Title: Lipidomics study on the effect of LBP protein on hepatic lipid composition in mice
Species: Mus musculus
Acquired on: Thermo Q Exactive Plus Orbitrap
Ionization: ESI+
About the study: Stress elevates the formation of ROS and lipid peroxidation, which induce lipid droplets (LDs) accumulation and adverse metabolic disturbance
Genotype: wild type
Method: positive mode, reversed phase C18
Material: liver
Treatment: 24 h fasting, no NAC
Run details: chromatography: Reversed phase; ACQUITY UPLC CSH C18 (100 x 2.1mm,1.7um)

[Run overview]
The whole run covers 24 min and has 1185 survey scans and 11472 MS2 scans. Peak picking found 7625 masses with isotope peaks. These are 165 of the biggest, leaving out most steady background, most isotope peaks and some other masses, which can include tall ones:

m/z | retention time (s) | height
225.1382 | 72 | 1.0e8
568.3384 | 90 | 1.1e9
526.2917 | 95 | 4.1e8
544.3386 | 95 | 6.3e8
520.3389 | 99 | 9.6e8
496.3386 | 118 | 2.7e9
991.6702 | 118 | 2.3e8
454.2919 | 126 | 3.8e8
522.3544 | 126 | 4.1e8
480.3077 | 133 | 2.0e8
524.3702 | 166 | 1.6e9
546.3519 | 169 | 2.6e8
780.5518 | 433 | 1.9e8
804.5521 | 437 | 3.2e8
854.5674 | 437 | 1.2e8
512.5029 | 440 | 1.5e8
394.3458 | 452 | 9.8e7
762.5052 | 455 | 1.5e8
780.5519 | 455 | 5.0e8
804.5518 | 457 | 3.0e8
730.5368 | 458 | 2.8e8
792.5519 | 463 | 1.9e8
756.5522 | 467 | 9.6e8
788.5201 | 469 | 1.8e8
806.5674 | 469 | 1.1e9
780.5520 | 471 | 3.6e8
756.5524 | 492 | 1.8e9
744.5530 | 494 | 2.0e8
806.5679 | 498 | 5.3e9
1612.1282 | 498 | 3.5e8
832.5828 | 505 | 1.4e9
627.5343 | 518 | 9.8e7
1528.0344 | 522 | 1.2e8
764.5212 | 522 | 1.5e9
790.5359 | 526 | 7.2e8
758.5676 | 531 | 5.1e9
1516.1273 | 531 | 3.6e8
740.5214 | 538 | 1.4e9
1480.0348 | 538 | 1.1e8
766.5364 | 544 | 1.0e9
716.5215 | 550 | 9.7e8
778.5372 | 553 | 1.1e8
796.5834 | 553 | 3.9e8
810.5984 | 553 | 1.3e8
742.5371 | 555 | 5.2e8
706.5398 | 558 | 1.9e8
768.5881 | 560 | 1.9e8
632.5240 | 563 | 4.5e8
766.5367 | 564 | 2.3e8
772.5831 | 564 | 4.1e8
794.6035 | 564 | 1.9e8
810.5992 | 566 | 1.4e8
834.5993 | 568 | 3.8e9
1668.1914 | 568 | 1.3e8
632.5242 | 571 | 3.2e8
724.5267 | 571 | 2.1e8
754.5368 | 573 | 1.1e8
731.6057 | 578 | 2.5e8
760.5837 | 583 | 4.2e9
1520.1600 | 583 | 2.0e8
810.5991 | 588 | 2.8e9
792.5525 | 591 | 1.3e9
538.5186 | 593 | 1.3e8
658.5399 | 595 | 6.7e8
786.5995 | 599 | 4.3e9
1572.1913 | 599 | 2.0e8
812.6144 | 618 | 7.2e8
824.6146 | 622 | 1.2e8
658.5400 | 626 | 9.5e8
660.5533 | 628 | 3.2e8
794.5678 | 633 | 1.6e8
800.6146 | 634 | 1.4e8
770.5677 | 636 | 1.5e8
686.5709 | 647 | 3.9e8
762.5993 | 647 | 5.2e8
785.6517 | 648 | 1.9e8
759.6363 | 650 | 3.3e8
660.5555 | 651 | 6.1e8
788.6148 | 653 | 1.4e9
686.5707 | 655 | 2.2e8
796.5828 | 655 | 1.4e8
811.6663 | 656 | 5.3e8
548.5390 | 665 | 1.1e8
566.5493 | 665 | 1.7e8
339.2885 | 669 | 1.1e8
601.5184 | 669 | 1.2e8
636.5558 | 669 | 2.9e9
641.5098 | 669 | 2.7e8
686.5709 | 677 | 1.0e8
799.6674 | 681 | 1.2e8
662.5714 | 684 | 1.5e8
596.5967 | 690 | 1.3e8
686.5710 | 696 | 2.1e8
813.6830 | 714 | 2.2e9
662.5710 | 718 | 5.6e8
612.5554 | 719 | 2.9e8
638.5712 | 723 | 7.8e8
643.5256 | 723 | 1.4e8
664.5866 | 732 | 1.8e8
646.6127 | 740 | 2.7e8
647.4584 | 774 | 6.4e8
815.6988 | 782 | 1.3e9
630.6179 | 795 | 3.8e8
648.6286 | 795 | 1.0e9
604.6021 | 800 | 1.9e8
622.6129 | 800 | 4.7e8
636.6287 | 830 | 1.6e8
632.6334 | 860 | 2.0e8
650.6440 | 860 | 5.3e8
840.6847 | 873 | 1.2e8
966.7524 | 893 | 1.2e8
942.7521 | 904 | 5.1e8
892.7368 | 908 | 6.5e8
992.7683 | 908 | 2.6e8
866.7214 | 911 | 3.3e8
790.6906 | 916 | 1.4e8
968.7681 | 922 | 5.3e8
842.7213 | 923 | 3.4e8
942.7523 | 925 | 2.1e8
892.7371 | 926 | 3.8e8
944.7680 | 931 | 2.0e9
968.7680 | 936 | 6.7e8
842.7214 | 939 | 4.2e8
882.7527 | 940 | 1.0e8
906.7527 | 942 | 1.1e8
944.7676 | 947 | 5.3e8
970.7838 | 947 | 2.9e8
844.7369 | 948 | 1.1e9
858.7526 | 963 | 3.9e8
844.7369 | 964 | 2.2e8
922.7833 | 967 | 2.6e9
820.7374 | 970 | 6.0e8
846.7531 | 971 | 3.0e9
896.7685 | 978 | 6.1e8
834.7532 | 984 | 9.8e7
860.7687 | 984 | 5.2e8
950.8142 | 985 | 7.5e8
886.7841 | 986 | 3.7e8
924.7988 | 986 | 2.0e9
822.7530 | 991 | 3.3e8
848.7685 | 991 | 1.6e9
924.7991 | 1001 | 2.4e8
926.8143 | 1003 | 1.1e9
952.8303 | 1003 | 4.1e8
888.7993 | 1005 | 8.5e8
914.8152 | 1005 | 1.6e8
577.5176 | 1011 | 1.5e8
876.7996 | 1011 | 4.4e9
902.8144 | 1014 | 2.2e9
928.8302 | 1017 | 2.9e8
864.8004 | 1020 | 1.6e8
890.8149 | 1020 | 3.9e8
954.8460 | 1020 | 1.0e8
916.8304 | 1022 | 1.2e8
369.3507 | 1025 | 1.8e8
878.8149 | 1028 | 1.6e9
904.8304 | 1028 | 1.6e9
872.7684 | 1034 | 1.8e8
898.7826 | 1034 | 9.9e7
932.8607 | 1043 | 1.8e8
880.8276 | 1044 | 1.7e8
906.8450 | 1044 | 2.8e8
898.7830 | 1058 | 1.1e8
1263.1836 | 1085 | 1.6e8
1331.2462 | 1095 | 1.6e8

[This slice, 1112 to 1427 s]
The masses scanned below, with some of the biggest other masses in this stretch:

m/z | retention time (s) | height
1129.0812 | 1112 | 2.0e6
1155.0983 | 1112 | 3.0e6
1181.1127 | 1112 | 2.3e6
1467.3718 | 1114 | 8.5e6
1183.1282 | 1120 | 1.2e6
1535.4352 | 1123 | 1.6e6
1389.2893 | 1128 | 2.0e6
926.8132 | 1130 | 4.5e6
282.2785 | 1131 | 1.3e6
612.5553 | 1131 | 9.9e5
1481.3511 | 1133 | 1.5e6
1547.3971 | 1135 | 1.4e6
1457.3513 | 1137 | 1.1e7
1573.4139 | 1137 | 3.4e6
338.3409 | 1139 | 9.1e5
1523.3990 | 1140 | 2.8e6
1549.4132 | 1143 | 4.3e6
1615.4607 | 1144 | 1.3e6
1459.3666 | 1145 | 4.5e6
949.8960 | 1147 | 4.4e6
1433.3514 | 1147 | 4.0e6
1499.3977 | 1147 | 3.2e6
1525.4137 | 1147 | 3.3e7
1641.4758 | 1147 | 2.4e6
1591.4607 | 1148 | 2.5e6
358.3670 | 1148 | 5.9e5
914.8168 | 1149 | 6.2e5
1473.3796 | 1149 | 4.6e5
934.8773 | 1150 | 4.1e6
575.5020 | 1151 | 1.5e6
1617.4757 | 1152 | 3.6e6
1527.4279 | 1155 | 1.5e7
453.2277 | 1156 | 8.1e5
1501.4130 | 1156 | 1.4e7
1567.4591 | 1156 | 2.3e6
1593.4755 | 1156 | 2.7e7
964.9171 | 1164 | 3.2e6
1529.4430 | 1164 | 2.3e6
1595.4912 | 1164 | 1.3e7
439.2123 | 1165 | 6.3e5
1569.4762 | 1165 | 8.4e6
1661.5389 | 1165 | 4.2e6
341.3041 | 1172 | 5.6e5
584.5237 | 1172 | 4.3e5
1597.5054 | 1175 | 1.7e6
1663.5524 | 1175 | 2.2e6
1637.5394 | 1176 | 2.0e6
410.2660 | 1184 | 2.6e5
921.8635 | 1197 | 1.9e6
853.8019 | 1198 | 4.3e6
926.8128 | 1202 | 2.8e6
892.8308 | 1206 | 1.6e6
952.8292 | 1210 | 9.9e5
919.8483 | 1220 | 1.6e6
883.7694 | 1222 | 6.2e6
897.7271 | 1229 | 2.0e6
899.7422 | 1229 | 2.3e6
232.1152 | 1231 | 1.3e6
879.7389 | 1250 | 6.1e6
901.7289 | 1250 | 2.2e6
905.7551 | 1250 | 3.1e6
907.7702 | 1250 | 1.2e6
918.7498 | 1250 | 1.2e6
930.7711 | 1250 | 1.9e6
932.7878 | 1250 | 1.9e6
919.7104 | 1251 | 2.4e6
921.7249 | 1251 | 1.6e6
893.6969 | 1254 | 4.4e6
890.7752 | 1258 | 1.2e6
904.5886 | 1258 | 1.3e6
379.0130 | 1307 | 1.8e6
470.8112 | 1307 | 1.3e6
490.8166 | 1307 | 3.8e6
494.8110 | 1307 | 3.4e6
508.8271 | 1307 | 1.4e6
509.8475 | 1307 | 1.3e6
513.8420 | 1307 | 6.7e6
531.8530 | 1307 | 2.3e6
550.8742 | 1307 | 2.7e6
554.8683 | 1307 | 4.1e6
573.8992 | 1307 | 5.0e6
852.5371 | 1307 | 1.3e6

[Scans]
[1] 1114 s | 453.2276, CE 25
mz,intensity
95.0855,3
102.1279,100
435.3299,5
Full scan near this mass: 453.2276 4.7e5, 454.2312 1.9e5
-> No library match. Formula candidates: C28H29N4O2+ 0.60. If right, neutral C28H28N4O2, [M+H]+. Fragments with one fitting formula: 102.1279 C6H16N+.

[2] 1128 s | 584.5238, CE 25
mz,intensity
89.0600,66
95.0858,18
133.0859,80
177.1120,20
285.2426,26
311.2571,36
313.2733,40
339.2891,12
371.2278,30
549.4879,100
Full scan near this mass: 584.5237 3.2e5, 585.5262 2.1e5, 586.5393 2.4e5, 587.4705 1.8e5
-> [M+NH4]+ of DG 32:1, C35H66O5 (rule-based lipid annotation).
Annotated peaks:
- m/z 549.4879 C35H65O4+ (H2O + NH3 lost)
- m/z 339.2891 C21H39O3+
- m/z 313.2733 C19H37O3+
- m/z 285.2426 C17H33O3+
- m/z 95.0858 C7H11+

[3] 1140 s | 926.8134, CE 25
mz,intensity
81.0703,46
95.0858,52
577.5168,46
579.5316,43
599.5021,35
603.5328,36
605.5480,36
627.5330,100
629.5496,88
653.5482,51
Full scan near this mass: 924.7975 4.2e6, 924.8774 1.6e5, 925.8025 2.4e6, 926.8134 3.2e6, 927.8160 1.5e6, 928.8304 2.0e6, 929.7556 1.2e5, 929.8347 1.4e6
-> triacylglycerol; TG 56:5; C59H104O6; [M+NH4]+.
Annotated peaks:
- m/z 629.5496 C41H73O4+
- m/z 599.5021 C39H67O4+
- m/z 95.0858 C7H11+
- m/z 81.0703 C6H9+

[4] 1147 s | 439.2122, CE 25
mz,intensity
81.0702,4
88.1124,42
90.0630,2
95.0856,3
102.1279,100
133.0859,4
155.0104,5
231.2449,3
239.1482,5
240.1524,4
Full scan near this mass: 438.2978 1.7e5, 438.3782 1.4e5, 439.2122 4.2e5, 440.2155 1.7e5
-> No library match. No confident formula. Fragments with one fitting formula: 102.1279 C6H16N+, 88.1124 C5H14N+.

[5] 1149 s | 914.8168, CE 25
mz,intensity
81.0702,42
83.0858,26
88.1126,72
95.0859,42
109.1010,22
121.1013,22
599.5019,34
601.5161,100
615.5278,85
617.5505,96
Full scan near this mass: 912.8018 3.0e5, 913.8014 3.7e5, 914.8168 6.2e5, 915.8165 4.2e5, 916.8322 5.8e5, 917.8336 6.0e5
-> Composition C58H108NO6+; not identified further. Confidence 1.00. Class: Glycerolipids.
Annotated peaks:
- m/z 617.5505 C40H73O4+
- m/z 599.5019 C39H67O4+
- m/z 121.1013 C9H13+
- m/z 109.1010 C8H13+
- m/z 95.0859 C7H11+
- m/z 83.0858 C6H11+
- m/z 81.0702 C6H9+

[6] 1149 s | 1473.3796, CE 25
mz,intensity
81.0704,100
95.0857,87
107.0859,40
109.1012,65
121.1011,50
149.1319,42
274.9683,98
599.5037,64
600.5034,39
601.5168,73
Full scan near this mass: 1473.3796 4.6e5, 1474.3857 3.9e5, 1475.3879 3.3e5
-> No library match. No confident formula. Fragments with one fitting formula: 121.1011 C9H13+, 109.1012 C8H13+, 107.0859 C8H11+, 95.0857 C7H11+, 81.0704 C6H9+.

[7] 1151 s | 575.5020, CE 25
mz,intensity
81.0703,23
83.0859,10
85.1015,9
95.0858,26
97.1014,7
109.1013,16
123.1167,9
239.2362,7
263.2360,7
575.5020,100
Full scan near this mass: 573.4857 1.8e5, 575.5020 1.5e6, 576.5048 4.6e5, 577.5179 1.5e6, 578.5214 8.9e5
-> Ion C37H67O4+, likely [M+H-H2O]+ of C37H68O5; structure open. Confidence 0.92. Class: Glycerolipids.
Annotated peaks:
- m/z 575.5020 C37H67O4+ (precursor)
- m/z 123.1167 C9H15+
- m/z 109.1013 C8H13+
- m/z 97.1014 C7H13+
- m/z 95.0858 C7H11+
- m/z 85.1015 C6H13+
- m/z 83.0859 C6H11+
- m/z 81.0703 C6H9+

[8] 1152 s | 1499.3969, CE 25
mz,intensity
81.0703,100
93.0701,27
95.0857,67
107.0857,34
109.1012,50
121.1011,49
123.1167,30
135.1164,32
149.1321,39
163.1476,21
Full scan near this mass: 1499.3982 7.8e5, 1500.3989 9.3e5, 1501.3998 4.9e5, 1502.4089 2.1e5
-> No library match. No confident formula. Fragments with one fitting formula: 149.1321 C11H17+, 135.1164 C10H15+, 123.1167 C9H15+, 121.1011 C9H13+, 109.1012 C8H13+, 107.0857 C8H11+, 95.0857 C7H11+, 93.0701 C7H9+, 81.0703 C6H9+.

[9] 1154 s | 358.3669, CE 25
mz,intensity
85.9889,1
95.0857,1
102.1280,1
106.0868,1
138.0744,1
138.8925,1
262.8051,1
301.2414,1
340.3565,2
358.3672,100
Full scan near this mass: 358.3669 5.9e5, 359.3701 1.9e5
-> Best ion formula, uncertain: C22H48NO2+. Confidence 0.82.
Annotated peaks:
- m/z 358.3672 C22H48NO2+ (precursor)
- m/z 340.3565 C22H46NO+ (H2O lost)
- m/z 106.0868 C4H12NO2+
- m/z 102.1280 C6H16N+
- m/z 95.0857 C7H11+
Possible structures (probability):
- 16-(hexylamino)hexadecane-1,2-diol, CCCCCCNCCCCCCCCCCCCCCC(O)CO as [M+H]+: 0.11
- behenic-acid, CCCCCCCCCCCCCCCCCCCCCC(=O)O as [M+NH4]+: 0.05
- 20-(2-hydroxyethylamino)icosan-1-ol, OCCCCCCCCCCCCCCCCCCCCNCCO as [M+H]+: 0.05
- something else: 0.79

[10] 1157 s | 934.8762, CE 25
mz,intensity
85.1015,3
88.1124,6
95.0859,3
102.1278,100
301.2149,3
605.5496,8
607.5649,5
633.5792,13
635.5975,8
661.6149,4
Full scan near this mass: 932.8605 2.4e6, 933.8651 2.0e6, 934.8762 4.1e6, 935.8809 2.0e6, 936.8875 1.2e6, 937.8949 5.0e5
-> Composition C59H116NO6+; not identified further. Confidence 0.98.
Annotated peaks:
- m/z 661.6149 C43H81O4+
- m/z 635.5975 C41H79O4+
- m/z 607.5649 C39H75O4+
- m/z 605.5496 C39H73O4+

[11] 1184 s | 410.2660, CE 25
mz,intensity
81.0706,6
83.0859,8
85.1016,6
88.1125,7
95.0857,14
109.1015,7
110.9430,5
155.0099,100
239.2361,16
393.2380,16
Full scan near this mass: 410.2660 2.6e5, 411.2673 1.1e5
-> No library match. No confident formula. Fragments with one fitting formula: 109.1015 C8H13+, 95.0857 C7H11+, 88.1125 C5H14N+, 85.1016 C6H13+, 83.0859 C6H11+, 81.0706 C6H9+.

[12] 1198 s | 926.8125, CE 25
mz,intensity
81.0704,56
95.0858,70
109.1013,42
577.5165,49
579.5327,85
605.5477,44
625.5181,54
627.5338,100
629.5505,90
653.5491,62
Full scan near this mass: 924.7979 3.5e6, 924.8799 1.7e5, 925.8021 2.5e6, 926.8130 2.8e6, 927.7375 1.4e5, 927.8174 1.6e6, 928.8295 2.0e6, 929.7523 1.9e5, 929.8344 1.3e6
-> Composition C57H109NNaO6+; not identified further. This ion alone may not settle the call. Confidence 0.98.
Annotated peaks:
- m/z 653.5491 C41H74NaO4+
- m/z 627.5338 C39H72NaO4+
- m/z 625.5181 C39H70NaO4+
- m/z 605.5477 C37H74NaO4+
- m/z 579.5327 C35H72NaO4+
- m/z 577.5165 C35H70NaO4+
- m/z 109.1013 C8H13+
- m/z 95.0858 C7H11+
- m/z 81.0704 C6H9+

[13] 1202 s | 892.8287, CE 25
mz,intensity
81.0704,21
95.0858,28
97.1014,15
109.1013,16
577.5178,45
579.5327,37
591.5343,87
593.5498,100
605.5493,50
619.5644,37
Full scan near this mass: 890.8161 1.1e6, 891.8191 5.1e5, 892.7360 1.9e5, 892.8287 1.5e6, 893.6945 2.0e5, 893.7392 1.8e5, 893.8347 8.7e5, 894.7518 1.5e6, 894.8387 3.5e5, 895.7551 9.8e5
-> triacylglycerol; TG 53:1; C56H106O6; [M+NH4]+.
Annotated peaks:
- m/z 619.5644 C40H75O4+
- m/z 605.5493 C39H73O4+
- m/z 593.5498 C38H73O4+
- m/z 591.5343 C38H71O4+
- m/z 577.5178 C37H69O4+
- m/z 109.1013 C8H13+
- m/z 97.1014 C7H13+
- m/z 95.0858 C7H11+
- m/z 81.0704 C6H9+

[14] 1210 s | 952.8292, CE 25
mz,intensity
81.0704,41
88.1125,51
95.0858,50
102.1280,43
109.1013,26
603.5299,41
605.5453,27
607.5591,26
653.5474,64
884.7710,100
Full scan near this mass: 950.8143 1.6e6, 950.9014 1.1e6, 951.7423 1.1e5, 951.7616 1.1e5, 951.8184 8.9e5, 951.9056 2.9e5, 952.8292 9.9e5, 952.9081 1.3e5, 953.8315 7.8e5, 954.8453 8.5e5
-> Composition C61H110NO6+; not identified further. Confidence 0.92. Class: Glycerolipids.
Annotated peaks:
- m/z 884.7710 C56H102NO6+ (C5H8 lost)
- m/z 109.1013 C8H13+
- m/z 95.0858 C7H11+
- m/z 81.0704 C6H9+

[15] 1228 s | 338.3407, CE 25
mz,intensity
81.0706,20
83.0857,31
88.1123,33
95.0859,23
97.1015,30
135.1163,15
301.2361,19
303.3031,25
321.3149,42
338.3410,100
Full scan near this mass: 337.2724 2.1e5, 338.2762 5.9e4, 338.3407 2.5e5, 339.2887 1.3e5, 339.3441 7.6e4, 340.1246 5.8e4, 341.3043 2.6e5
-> Ion C22H44NO+, likely [M+H]+ of C22H43NO; structure open. Confidence 0.93. Class: Fatty Acyls.
Annotated peaks:
- m/z 338.3410 C22H44NO+ (precursor)
- m/z 321.3149 C22H41O+ (NH3 lost)
- m/z 135.1163 C10H15+
- m/z 97.1015 C7H13+
- m/z 95.0859 C7H11+
- m/z 88.1123 C5H14N+
- m/z 83.0857 C6H11+
- m/z 81.0706 C6H9+

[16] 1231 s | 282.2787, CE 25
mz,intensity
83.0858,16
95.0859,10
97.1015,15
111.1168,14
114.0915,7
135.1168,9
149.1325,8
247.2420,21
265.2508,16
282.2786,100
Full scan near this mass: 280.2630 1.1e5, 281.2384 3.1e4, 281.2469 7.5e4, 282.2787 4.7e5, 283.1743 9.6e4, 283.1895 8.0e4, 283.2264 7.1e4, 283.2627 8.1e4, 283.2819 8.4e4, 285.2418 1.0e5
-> Tentatively the lipid FA 18:1 amide (C18H35NO, [M+H]+). Confidence 0.63.
Annotated peaks:
- m/z 282.2786 C18H36NO+ (precursor)
- m/z 247.2420 C18H31+ (H2O + NH3 lost)
- m/z 149.1325 C11H17+
- m/z 135.1168 C10H15+
- m/z 114.0915 C6H12NO+
- m/z 111.1168 C8H15+
- m/z 97.1015 C7H13+
- m/z 95.0859 C7H11+
- m/z 83.0858 C6H11+

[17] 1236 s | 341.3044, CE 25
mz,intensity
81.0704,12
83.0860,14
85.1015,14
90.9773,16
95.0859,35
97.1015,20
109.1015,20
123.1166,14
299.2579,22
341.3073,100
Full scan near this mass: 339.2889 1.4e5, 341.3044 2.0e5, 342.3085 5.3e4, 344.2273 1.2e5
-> Composition C21H41O3+; not identified further. Possibly formed in the source. Confidence 1.00.
Annotated peaks:
- m/z 341.3073 C21H41O3+ (precursor)
- m/z 299.2579 C18H35O3+ (C3H6 lost)
- m/z 123.1166 C9H15+
- m/z 109.1015 C8H13+
- m/z 97.1015 C7H13+
- m/z 95.0859 C7H11+
- m/z 85.1015 C6H13+
- m/z 83.0860 C6H11+
- m/z 81.0704 C6H9+

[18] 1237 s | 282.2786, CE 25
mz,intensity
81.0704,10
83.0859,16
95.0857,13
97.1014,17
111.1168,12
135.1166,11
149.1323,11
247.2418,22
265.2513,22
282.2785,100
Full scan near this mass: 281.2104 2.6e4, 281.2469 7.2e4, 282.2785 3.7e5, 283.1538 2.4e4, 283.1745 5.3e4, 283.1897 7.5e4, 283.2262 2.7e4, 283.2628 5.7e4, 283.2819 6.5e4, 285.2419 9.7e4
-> Composition C18H36NO+; not identified further. Confidence 1.00. Class: Fatty Acyls.
Annotated peaks:
- m/z 282.2785 C18H36NO+ (precursor)
- m/z 247.2418 C18H31+ (H2O + NH3 lost)
- m/z 149.1323 C11H17+
- m/z 135.1166 C10H15+
- m/z 111.1168 C8H15+
- m/z 97.1014 C7H13+
- m/z 95.0857 C7H11+
- m/z 83.0859 C6H11+
- m/z 81.0704 C6H9+

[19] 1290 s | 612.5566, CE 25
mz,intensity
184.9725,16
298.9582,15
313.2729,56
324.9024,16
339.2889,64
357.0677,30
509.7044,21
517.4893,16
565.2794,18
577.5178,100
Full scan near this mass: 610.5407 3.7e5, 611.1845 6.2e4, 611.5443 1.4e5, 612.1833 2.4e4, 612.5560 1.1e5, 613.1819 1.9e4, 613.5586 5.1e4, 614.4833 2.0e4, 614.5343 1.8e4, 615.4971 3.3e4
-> Level 3: DG 16:0_18:1 | C37H70O5 | [M+NH4]+.
Annotated peaks:
- m/z 577.5178 C37H69O4+ (H2O + NH3 lost)
- m/z 339.2889 C21H39O3+
- m/z 313.2729 C19H37O3+

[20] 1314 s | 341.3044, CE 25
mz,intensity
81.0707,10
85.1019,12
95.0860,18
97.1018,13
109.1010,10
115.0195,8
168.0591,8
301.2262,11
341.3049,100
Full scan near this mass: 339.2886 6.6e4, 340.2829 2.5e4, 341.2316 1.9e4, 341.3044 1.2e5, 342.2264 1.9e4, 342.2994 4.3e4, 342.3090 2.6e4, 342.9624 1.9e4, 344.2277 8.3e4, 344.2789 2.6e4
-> Tentatively the lipid MG 18:0 (C21H42O4, [M+H-H2O]+). Confidence 0.62.
Annotated peaks:
- m/z 341.3049 C21H41O3+ (precursor)
- m/z 109.1010 C8H13+
- m/z 97.1018 C7H13+
- m/z 95.0860 C7H11+
- m/z 85.1019 C6H13+
- m/z 81.0707 C6H9+

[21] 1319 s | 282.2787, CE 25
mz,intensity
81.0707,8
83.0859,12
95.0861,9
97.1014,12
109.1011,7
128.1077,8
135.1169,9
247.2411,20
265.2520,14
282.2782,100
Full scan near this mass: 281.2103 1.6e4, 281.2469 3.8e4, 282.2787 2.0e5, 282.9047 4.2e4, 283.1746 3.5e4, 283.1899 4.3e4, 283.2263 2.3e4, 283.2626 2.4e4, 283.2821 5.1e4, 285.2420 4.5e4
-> Composition C18H36NO+; not identified further. Confidence 1.00. Class: Fatty Acyls.
Annotated peaks:
- m/z 282.2782 C18H36NO+ (precursor)
- m/z 265.2520 C18H33O+ (NH3 lost)
- m/z 135.1169 C10H15+
- m/z 128.1077 C7H14NO+
- m/z 109.1011 C8H13+
- m/z 97.1014 C7H13+
- m/z 95.0861 C7H11+
- m/z 83.0859 C6H11+
- m/z 81.0707 C6H9+

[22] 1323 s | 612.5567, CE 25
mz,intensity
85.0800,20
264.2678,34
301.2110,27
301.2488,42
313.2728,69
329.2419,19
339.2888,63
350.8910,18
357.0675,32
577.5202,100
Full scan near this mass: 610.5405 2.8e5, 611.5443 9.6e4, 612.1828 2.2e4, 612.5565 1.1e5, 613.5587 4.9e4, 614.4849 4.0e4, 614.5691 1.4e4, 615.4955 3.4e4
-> diacylglycerol; DG 16:0_18:1; C37H70O5; [M+NH4]+.
Annotated peaks:
- m/z 577.5202 C37H69O4+ (H2O + NH3 lost)
- m/z 339.2888 C21H39O3+

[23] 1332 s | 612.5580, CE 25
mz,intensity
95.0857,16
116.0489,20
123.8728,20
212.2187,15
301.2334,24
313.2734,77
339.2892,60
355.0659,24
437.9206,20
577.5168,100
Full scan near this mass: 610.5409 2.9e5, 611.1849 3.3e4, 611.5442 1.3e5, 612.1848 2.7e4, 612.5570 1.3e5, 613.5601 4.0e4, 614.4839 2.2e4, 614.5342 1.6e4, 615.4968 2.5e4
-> diacylglycerol; DG 16:0_18:1; C37H70O5; [M+NH4]+.
Annotated peaks:
- m/z 339.2892 C21H39O3+
- m/z 313.2734 C19H37O3+
- m/z 116.0489 C8H6N+
- m/z 95.0857 C7H11+

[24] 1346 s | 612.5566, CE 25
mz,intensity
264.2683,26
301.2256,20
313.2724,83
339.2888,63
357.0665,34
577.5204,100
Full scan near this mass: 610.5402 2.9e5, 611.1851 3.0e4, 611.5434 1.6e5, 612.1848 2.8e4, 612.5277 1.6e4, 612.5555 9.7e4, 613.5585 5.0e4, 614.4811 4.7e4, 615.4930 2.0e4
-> Composition C37H74NO5+; not identified further. Confidence 1.00. Class: Glycerolipids.
Annotated peaks:
- m/z 577.5204 C37H69O4+ (H2O + NH3 lost)
- m/z 339.2888 C21H39O3+
- m/z 264.2683 C18H34N+

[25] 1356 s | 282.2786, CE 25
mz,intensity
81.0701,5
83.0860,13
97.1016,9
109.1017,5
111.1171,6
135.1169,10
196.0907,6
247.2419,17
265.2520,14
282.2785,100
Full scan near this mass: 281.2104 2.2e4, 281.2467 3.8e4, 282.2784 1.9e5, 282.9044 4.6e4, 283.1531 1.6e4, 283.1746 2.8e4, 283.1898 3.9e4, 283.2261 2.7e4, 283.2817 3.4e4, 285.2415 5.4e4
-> Tentative: FA 18:1 amide (C18H35NO, [M+H]+). Belongs to fatty acid amide.
Annotated peaks:
- m/z 282.2785 C18H36NO+ (precursor)
- m/z 265.2520 C18H33O+ (NH3 lost)
- m/z 247.2419 C18H31+ (H2O + NH3 lost)
- m/z 135.1169 C10H15+
- m/z 111.1171 C8H15+
- m/z 97.1016 C7H13+
- m/z 83.0860 C6H11+

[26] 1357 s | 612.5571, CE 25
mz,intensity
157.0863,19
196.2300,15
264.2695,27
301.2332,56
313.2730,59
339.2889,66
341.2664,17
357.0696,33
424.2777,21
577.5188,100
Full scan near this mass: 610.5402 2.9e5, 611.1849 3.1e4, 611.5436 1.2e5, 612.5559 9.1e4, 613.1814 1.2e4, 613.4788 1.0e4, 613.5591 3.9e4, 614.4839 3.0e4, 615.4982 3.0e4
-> Composition C37H74NO5+; not identified further. Confidence 1.00. Class: Glycerolipids.
Annotated peaks:
- m/z 577.5188 C37H69O4+ (H2O + NH3 lost)
- m/z 339.2889 C21H39O3+
- m/z 313.2730 C19H37O3+
- m/z 264.2695 C18H34N+
- m/z 157.0863 C8H13O3+

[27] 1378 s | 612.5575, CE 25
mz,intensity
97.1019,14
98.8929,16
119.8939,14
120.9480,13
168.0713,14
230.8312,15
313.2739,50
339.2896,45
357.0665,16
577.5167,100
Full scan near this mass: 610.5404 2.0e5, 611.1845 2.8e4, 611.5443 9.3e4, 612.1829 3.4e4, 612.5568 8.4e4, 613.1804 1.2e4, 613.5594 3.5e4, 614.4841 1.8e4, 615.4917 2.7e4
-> DG 16:0_18:1, C37H70O5, [M+NH4]+; diacylglycerol by its class-specific fragments.
Annotated peaks:
- m/z 339.2896 C21H39O3+
- m/z 313.2739 C19H37O3+
- m/z 97.1019 C7H13+

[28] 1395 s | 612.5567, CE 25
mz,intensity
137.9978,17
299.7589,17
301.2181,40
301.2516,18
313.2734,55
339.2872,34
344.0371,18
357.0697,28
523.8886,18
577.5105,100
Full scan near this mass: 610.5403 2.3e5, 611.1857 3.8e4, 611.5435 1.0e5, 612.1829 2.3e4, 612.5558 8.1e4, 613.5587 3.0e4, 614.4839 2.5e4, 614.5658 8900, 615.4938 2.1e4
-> Composition C37H74NO5+; not identified further.

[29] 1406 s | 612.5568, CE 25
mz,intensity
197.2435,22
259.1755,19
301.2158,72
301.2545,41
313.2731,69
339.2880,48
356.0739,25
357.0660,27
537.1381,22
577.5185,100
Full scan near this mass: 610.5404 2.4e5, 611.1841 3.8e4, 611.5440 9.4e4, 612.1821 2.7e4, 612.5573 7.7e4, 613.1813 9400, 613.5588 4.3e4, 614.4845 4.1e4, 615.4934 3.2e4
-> DG 16:0_18:1, C37H70O5, [M+NH4]+; diacylglycerol by its class-specific fragments.
Annotated peaks:
- m/z 577.5185 C37H69O4+ (H2O + NH3 lost)
- m/z 313.2731 C19H37O3+
- m/z 301.2545 C21H33O+
- m/z 301.2158 C20H29O2+

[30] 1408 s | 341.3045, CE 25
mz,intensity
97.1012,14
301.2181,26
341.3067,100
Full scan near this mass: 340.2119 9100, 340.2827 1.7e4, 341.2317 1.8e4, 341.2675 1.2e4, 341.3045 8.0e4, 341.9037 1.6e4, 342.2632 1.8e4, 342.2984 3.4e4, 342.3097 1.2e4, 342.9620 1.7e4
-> Composition C21H41O3+; not identified further. A better scan would help confirm this.

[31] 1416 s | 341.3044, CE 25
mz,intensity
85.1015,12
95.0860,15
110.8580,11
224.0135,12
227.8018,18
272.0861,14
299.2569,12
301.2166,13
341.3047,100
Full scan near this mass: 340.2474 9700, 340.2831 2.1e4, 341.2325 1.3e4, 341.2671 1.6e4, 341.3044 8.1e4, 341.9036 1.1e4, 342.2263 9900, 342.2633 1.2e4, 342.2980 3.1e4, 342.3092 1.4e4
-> Best ion formula, uncertain: C21H41O3+.

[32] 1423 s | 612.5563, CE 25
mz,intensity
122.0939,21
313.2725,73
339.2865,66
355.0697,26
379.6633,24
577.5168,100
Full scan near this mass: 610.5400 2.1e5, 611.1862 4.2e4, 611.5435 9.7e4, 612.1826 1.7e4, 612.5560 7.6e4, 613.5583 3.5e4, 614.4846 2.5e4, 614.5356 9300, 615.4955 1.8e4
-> Composition C37H74NO5+; not identified further. A better scan would help confirm this.

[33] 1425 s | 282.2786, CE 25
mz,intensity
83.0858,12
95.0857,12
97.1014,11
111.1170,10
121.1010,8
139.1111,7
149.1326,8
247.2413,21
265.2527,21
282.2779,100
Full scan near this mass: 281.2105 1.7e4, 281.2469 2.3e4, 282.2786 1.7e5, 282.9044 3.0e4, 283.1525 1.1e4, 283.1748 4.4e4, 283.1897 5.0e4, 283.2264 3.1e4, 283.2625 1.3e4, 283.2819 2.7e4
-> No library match. No confident formula. Mass differences fit NH3 to 265.2527. Fragments with one fitting formula: 111.1170 C8H15+, 97.1014 C7H13+, 95.0857 C7H11+, 83.0858 C6H11+.

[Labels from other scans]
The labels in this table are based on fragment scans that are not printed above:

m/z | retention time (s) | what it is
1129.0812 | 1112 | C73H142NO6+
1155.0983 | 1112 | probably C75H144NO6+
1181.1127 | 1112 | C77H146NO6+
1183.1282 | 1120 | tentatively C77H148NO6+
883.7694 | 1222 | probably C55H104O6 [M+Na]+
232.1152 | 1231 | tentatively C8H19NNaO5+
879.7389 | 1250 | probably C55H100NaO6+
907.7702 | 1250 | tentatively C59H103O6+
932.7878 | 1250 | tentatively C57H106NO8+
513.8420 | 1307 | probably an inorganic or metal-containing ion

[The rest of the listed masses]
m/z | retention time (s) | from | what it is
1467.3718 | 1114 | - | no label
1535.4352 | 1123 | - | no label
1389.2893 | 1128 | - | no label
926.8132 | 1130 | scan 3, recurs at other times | TG 56:5, C59H104O6 [M+NH4]+ (perhaps background, or a peak's tail)
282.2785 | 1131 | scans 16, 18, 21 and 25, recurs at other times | tentatively FA 18:1 amide, C18H35NO [M+H]+, usually a lab contaminant (perhaps background, or a peak's tail)
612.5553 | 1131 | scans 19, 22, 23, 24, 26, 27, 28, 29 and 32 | DG 16:0_18:1, C37H70O5 [M+NH4]+
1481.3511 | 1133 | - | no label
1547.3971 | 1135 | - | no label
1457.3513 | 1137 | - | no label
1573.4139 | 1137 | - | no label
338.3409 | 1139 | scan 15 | probably C22H43NO [M+H]+
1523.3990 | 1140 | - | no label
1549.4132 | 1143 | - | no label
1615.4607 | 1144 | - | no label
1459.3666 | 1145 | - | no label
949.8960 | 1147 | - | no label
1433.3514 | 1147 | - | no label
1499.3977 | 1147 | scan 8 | no label
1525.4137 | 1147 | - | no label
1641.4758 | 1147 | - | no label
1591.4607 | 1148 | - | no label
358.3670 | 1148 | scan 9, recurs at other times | tentatively C22H48NO2+ (perhaps background, or a peak's tail)
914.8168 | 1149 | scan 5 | C58H108NO6+
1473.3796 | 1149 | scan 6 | no label
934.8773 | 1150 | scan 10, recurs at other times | C59H116NO6+ (perhaps background, or a peak's tail)
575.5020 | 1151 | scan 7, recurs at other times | probably C37H68O5 [M+H-H2O]+ (perhaps background, or a peak's tail)
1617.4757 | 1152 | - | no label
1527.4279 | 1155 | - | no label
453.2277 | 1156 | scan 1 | no label
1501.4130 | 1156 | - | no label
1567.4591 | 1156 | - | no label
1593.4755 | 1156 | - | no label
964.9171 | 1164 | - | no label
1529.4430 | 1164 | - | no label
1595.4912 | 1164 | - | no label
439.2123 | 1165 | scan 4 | no label
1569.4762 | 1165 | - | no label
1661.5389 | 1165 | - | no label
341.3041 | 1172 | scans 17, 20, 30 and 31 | tentatively MG 18:0, C21H42O4 [M+H-H2O]+
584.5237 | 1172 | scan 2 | DG 32:1, C35H66O5 [M+NH4]+
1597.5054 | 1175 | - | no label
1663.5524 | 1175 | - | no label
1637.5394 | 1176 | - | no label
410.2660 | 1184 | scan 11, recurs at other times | no label (perhaps background, or a peak's tail)
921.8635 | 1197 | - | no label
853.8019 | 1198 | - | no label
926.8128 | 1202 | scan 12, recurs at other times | probably C57H109NNaO6+ (perhaps background, or a peak's tail)
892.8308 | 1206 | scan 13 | TG 53:1, C56H106O6 [M+NH4]+
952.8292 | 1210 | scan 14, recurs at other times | C61H110NO6+ (perhaps background, or a peak's tail)
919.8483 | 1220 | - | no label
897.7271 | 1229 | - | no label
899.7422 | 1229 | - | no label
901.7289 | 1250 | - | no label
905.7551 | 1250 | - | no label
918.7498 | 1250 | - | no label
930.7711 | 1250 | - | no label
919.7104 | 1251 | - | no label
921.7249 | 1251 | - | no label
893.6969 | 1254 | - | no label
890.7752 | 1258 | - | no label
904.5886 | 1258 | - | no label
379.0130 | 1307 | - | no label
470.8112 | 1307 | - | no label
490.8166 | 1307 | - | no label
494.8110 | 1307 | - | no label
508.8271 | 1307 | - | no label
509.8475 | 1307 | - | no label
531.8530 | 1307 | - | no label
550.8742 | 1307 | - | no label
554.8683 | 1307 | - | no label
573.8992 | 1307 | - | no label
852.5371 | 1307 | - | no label